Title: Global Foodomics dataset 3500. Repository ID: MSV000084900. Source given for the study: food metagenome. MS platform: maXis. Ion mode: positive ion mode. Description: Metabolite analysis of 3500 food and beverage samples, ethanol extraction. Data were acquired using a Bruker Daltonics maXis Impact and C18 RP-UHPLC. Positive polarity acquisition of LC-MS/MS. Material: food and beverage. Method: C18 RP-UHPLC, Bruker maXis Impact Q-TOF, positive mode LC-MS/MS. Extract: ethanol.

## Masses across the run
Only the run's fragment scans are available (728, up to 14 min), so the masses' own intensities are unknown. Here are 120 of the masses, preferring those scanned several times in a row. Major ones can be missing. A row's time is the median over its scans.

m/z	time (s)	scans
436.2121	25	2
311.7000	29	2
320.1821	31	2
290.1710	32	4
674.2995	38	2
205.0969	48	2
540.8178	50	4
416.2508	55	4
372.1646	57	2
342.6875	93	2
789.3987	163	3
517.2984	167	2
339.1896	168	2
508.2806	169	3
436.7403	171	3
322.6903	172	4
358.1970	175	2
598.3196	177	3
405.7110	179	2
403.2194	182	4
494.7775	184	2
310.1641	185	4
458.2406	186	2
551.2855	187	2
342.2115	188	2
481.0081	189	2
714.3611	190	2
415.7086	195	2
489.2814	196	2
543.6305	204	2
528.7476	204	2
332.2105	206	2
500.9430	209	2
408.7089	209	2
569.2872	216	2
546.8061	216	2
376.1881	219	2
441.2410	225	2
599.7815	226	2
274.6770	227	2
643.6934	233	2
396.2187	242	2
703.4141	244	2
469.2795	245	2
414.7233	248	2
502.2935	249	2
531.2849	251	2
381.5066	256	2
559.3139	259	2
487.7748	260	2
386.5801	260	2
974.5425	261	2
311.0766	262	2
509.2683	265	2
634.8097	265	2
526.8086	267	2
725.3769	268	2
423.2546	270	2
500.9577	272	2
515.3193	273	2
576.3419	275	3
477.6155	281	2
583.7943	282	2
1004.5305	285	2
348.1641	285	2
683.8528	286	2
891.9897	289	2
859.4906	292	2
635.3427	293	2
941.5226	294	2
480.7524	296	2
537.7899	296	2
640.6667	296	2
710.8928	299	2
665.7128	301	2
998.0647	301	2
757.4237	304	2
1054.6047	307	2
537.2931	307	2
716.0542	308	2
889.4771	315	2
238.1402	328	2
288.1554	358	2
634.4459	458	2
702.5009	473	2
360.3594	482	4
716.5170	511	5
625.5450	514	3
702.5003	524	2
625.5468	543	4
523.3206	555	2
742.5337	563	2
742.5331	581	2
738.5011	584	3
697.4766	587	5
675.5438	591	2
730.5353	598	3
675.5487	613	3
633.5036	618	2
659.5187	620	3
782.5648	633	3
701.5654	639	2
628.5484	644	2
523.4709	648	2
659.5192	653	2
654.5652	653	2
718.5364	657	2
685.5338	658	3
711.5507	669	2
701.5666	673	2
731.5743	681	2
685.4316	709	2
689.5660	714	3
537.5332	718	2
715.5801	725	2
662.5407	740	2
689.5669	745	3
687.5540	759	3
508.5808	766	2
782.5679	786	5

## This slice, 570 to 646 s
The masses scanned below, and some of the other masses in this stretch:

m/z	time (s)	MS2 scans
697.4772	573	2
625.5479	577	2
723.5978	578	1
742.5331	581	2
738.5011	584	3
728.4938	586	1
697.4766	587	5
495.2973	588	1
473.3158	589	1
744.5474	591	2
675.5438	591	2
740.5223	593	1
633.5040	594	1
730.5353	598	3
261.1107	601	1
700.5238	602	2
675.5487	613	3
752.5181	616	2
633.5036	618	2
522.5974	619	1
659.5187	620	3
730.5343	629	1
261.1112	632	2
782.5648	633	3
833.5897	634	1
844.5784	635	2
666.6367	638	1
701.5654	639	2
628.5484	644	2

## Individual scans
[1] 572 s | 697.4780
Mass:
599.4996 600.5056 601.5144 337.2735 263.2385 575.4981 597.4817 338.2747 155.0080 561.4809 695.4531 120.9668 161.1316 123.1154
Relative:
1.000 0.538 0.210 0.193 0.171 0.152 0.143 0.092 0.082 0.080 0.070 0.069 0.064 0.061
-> A weak lead: PA 36:4, C39H69O8P, [M+H]+. Estimated probability 0.51.

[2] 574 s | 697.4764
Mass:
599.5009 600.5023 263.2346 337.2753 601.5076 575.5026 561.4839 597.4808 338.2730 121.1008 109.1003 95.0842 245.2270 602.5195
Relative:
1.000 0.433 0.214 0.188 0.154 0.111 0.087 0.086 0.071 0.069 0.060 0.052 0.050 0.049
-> A weak lead: PA 36:4, C39H69O8P, [M+H]+. Estimated probability 0.52.

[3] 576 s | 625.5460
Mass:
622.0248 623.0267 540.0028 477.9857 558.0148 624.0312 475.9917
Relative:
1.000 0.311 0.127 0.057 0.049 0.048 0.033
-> The ion is C37H73N2O5+. A better scan would help confirm this. Some main peaks are unassigned, so the spectrum may be mixed.

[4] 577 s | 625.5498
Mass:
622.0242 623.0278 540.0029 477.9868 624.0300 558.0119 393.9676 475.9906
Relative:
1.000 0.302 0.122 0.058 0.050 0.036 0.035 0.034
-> The ion is C37H73N2O5+. Some main peaks are unassigned, so the spectrum may be mixed.

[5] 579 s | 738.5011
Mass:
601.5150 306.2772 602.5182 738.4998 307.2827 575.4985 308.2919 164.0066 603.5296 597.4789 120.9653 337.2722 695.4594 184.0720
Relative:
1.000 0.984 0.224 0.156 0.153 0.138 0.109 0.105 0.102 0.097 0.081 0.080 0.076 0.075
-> Tentative composition C39H74NNaO8P+. Estimated probability 0.86. Class: Glycerophospholipids. A better scan would help confirm this.

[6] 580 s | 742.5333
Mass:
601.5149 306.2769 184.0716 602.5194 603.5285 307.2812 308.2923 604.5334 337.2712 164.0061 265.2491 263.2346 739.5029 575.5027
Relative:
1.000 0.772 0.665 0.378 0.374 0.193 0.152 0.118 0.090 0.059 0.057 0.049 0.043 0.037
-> Fragments: 306.2769 C20H36NO+, 184.0716 C5H15NO4P+. The ion is C41H77NO8P+. Estimated probability 0.99. Class: Glycerophospholipids.

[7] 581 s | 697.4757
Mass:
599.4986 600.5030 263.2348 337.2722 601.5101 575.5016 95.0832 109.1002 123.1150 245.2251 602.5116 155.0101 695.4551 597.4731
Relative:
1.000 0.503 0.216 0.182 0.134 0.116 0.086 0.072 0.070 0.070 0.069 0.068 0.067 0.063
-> Assigned product ions: 599.4986 C39H67O4+, 337.2722 C21H37O3+, 263.2348 C18H31O+. A weak lead: PA 36:4, C39H69O8P, [M+H]+. Estimated probability 0.52.

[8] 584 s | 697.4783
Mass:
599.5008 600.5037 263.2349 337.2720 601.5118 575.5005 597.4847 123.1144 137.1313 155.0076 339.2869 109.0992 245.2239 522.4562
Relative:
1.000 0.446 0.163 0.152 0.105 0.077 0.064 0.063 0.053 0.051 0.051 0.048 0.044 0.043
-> Peaks explained: 601.5118 C39H69O4+, 599.5008 C39H67O4+, 337.2720 C21H37O3+, 263.2349 C18H31O+. A weak lead: PA 36:4, C39H69O8P, [M+H]+. Estimated probability 0.52.

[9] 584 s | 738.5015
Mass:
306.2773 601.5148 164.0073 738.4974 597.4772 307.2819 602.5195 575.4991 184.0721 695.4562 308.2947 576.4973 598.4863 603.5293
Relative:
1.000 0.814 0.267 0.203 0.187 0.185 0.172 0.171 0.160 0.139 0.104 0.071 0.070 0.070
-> Assigned ions: 695.4562 C37H69NaO8P+, 601.5148 C37H70NaO4+, 164.0073 C2H8NNaO4P+. Tentative composition C39H74NNaO8P+. Estimated probability 0.80. Class: Glycerophospholipids.

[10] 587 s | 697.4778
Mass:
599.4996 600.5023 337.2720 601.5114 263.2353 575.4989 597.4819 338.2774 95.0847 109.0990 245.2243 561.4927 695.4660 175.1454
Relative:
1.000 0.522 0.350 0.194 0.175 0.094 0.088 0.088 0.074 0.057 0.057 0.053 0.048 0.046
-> A weak lead: PA 36:4, C39H69O8P, [M+H]+. Estimated probability 0.52.

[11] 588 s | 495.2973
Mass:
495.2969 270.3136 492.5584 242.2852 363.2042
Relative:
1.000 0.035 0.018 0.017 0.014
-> The ion is C29H45NaO3P+. This ion alone may not settle the call.

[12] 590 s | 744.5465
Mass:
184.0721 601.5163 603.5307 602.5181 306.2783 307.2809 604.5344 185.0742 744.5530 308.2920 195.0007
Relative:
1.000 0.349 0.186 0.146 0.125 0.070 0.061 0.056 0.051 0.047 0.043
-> The ion is C41H79NO8P+. Estimated probability 0.99. Class: Glycerophospholipids.

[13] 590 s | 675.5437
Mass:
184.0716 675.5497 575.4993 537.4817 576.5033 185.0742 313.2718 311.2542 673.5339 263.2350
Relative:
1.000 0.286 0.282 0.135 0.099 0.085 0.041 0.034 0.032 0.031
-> sphingomyelin; SM 32:1;O2; C37H75N2O6P; [M+H]+. Only the total of carbons and double bonds is known.

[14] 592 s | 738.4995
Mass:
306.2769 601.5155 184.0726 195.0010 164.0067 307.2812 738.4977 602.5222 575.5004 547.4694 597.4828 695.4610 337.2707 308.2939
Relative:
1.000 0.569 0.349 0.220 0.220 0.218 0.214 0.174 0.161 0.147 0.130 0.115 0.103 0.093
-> Fragment formulas: 602.5222 C35H73NO4P+, 601.5155 C37H70NaO4+, 195.0010 C3H9NaO6P+, 164.0067 C2H8NNaO4P+. Tentative composition C39H74NNaO8P+. Estimated probability 0.80. Class: Glycerophospholipids.

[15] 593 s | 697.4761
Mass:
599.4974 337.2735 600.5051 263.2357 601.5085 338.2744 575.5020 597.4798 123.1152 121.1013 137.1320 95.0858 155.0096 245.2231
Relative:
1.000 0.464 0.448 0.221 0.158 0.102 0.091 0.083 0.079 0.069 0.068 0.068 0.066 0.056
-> Fragments: 599.4974 C39H67O4+, 597.4798 C39H65O4+, 575.5020 C37H67O4+, 337.2735 C21H37O3+, 263.2357 C18H31O+, 123.1152 C9H15+. A weak lead: PA 36:4, C39H69O8P, [M+H]+. Estimated probability 0.51.

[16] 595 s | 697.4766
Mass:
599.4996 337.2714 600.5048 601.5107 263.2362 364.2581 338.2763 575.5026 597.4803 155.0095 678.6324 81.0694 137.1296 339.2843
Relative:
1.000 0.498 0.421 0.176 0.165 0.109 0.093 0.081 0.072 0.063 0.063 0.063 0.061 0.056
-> A weak lead: PA 36:4, C39H69O8P, [M+H]+. Estimated probability 0.51.

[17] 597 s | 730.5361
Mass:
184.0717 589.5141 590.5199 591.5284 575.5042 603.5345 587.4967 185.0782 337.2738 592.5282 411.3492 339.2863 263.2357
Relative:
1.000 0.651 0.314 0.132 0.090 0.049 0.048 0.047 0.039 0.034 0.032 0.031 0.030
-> Peaks explained: 575.5042 C37H67O4+, 184.0717 C5H15NO4P+. The ion is C40H77NO8P+. Estimated probability 0.99. Class: Glycerophospholipids.

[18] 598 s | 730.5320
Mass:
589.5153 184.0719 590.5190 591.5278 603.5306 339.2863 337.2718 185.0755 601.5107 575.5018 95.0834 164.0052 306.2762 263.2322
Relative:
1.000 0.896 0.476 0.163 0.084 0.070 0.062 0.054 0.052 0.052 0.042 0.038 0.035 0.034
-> Peaks explained: 589.5153 C38H69O4+, 339.2863 C21H39O3+, 184.0719 C5H15NO4P+. The ion is C40H77NO8P+. Estimated probability 0.99. Class: Glycerophospholipids.

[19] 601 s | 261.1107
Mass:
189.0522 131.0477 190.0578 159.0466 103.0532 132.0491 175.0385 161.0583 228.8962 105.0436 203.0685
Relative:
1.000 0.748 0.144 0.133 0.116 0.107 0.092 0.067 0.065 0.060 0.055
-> Peaks explained: 189.0522 C11H9O3+, 131.0477 C9H7O+. C15H17O4+; most likely C15H16O4 as [M+H]+. No structure assigned. Estimated probability 0.73. Class: Coumarins and derivatives.
Candidates, with the chance of each:
13% Meranzin, COc1ccc2ccc(=O)oc2c1CC(O)C(C)(C)O as [M+H-H2O]+
9% Isomeranzin, COc1ccc2ccc(=O)oc2c1CC(=O)C(C)C as [M+H]+
8% Meranzin, COc1ccc2ccc(=O)oc2c1CC1OC1(C)C as [M+H]+
70% none of these

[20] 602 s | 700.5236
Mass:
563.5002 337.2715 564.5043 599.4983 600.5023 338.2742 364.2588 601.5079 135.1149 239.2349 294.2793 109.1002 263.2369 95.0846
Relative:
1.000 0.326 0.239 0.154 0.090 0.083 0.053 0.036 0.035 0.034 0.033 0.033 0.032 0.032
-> Tentative composition C39H75NO7P+. A better scan would help confirm this. Estimated probability 0.78.

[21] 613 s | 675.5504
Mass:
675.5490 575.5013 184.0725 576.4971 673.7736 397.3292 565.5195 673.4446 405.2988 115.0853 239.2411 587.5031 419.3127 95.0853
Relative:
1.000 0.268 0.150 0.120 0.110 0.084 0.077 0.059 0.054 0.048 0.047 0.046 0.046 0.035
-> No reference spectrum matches. No confident formula. Small ions: 115.0853 C5H11N2O+.

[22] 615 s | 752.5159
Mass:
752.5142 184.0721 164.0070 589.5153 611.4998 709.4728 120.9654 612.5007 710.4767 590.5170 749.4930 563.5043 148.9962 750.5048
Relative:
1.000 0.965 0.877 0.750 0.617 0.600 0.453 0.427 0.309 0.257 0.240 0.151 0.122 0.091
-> The ion is C40H76NNaO8P+. Estimated probability 0.97. Class: Glycerophospholipids.

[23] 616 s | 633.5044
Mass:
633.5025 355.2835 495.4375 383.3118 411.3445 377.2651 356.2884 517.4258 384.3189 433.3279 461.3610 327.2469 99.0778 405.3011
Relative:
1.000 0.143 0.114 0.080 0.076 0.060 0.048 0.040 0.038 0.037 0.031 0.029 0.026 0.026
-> C37H70NaO6+; most likely C37H70O6 as [M+Na]+. No structure assigned. Estimated probability 0.98. Class: Glycerolipids.

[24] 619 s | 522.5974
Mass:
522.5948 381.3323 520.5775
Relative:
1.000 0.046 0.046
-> Tentative composition C36H76N+. A better scan would help confirm this.

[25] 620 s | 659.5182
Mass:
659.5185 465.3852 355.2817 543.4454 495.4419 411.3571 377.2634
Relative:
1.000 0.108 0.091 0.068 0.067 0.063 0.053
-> C39H72NaO6+; most likely C39H72O6 as [M+Na]+. No structure assigned. Estimated probability 0.87. Class: Glycerolipids. A better scan would help confirm this.

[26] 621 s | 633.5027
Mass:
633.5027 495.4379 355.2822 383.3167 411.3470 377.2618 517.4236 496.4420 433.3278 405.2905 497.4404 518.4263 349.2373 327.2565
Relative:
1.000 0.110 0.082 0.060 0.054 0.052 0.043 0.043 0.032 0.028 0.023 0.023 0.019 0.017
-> C37H70NaO6+; most likely C37H70O6 as [M+Na]+. No structure assigned. Estimated probability 0.94. Class: Glycerolipids.

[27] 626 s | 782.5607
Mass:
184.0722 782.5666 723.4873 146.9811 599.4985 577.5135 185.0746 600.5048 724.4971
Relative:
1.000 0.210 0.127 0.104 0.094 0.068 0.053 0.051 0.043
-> The ion is C42H82NNaO8P+. Estimated probability 0.97. Class: Glycerophospholipids.

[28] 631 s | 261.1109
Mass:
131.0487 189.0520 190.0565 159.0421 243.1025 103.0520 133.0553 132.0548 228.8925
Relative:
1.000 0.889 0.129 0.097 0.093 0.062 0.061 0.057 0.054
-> C15H17O4+; most likely C15H16O4 as [M+H]+. No structure assigned. Estimated probability 0.73. Class: Coumarins and derivatives.
Candidates, with the chance of each:
13% Meranzin, COc1ccc2ccc(=O)oc2c1CC(O)C(C)(C)O as [M+H-H2O]+
9% Isomeranzin, COc1ccc2ccc(=O)oc2c1CC(=O)C(C)C as [M+H]+
8% Meranzin, COc1ccc2ccc(=O)oc2c1CC1OC1(C)C as [M+H]+
70% none of these

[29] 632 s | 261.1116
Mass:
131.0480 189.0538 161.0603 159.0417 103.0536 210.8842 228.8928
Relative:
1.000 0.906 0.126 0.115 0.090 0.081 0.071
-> Assigned product ions: 189.0538 C11H9O3+, 161.0603 C10H9O2+, 159.0417 C10H7O2+, 131.0480 C9H7O+. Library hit: Isomeranzin; C15H16O4; [M+H]+; COc1ccc2ccc(=O)oc2c1CC(=O)C(C)C. The isomer Meranzin (COc1ccc2ccc(=O)oc2c1CC1OC1(C)C) fits about as well. Belongs to Phenylpropanoids and polyketides > Coumarins and derivatives.

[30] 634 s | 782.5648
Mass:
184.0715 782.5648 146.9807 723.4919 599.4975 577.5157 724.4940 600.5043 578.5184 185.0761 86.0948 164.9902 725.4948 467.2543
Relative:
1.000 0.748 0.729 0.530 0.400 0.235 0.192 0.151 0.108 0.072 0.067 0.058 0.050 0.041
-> Assigned product ions: 723.4919 C39H73NaO8P+, 146.9807 C2H5NaO4P+, 86.0948 C5H12N+. The ion is C42H82NNaO8P+. Estimated probability 0.97. Class: Glycerophospholipids.

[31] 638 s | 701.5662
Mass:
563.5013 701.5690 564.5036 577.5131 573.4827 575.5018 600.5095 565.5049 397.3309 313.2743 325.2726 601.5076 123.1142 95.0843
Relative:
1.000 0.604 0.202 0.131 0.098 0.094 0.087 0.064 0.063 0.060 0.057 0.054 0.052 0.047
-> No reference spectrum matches. Ranked ion formulas (unconfirmed): C39H77N2O8+, score 0.12.

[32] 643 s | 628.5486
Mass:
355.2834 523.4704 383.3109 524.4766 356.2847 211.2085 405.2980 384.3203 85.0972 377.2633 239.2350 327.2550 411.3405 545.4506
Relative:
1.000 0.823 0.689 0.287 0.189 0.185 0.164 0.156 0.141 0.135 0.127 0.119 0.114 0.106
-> The ion is C37H74NO6+. Estimated probability 1.00. Class: Glycerolipids.

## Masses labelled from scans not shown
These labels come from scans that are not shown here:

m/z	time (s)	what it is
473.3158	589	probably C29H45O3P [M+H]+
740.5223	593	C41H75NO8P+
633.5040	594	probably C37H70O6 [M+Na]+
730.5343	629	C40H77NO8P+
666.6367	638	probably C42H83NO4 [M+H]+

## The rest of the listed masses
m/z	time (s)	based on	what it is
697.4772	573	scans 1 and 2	tentatively PA 36:4, C39H69O8P [M+H]+
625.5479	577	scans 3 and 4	probably C37H73N2O5+ (the spectrum may be mixed)
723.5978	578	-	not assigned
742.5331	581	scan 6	C41H77NO8P+
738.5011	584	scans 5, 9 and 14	tentatively C39H74NNaO8P+
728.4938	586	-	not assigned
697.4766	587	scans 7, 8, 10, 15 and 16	tentatively PA 36:4, C39H69O8P [M+H]+
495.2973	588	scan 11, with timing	probably [M+Na]+ of the molecule that gives 473.3158 (C29H45O3P)
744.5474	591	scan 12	C41H79NO8P+
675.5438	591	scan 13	SM 32:1;O2, C37H75N2O6P [M+H]+
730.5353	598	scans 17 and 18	C40H77NO8P+
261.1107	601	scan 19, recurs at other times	probably C15H16O4 [M+H]+ (perhaps background, or a peak's tail)
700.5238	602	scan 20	tentatively C39H75NO7P+
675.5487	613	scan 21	not assigned
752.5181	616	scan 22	C40H76NNaO8P+
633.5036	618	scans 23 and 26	probably C37H70O6 [M+Na]+
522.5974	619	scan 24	tentatively C36H76N+
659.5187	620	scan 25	probably C39H72O6 [M+Na]+
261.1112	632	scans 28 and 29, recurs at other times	putatively Isomeranzin or an isomer, C15H16O4 [M+H]+ (perhaps background, or a peak's tail)
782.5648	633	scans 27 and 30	C42H82NNaO8P+
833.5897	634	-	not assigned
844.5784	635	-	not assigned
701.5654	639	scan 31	not assigned
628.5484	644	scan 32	C37H74NO6+

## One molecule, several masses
- At 589 s, 2 masses probably come from one molecule, C29H45O3P: 473.3158 [M+H]+ and 495.2973 [M+Na]+.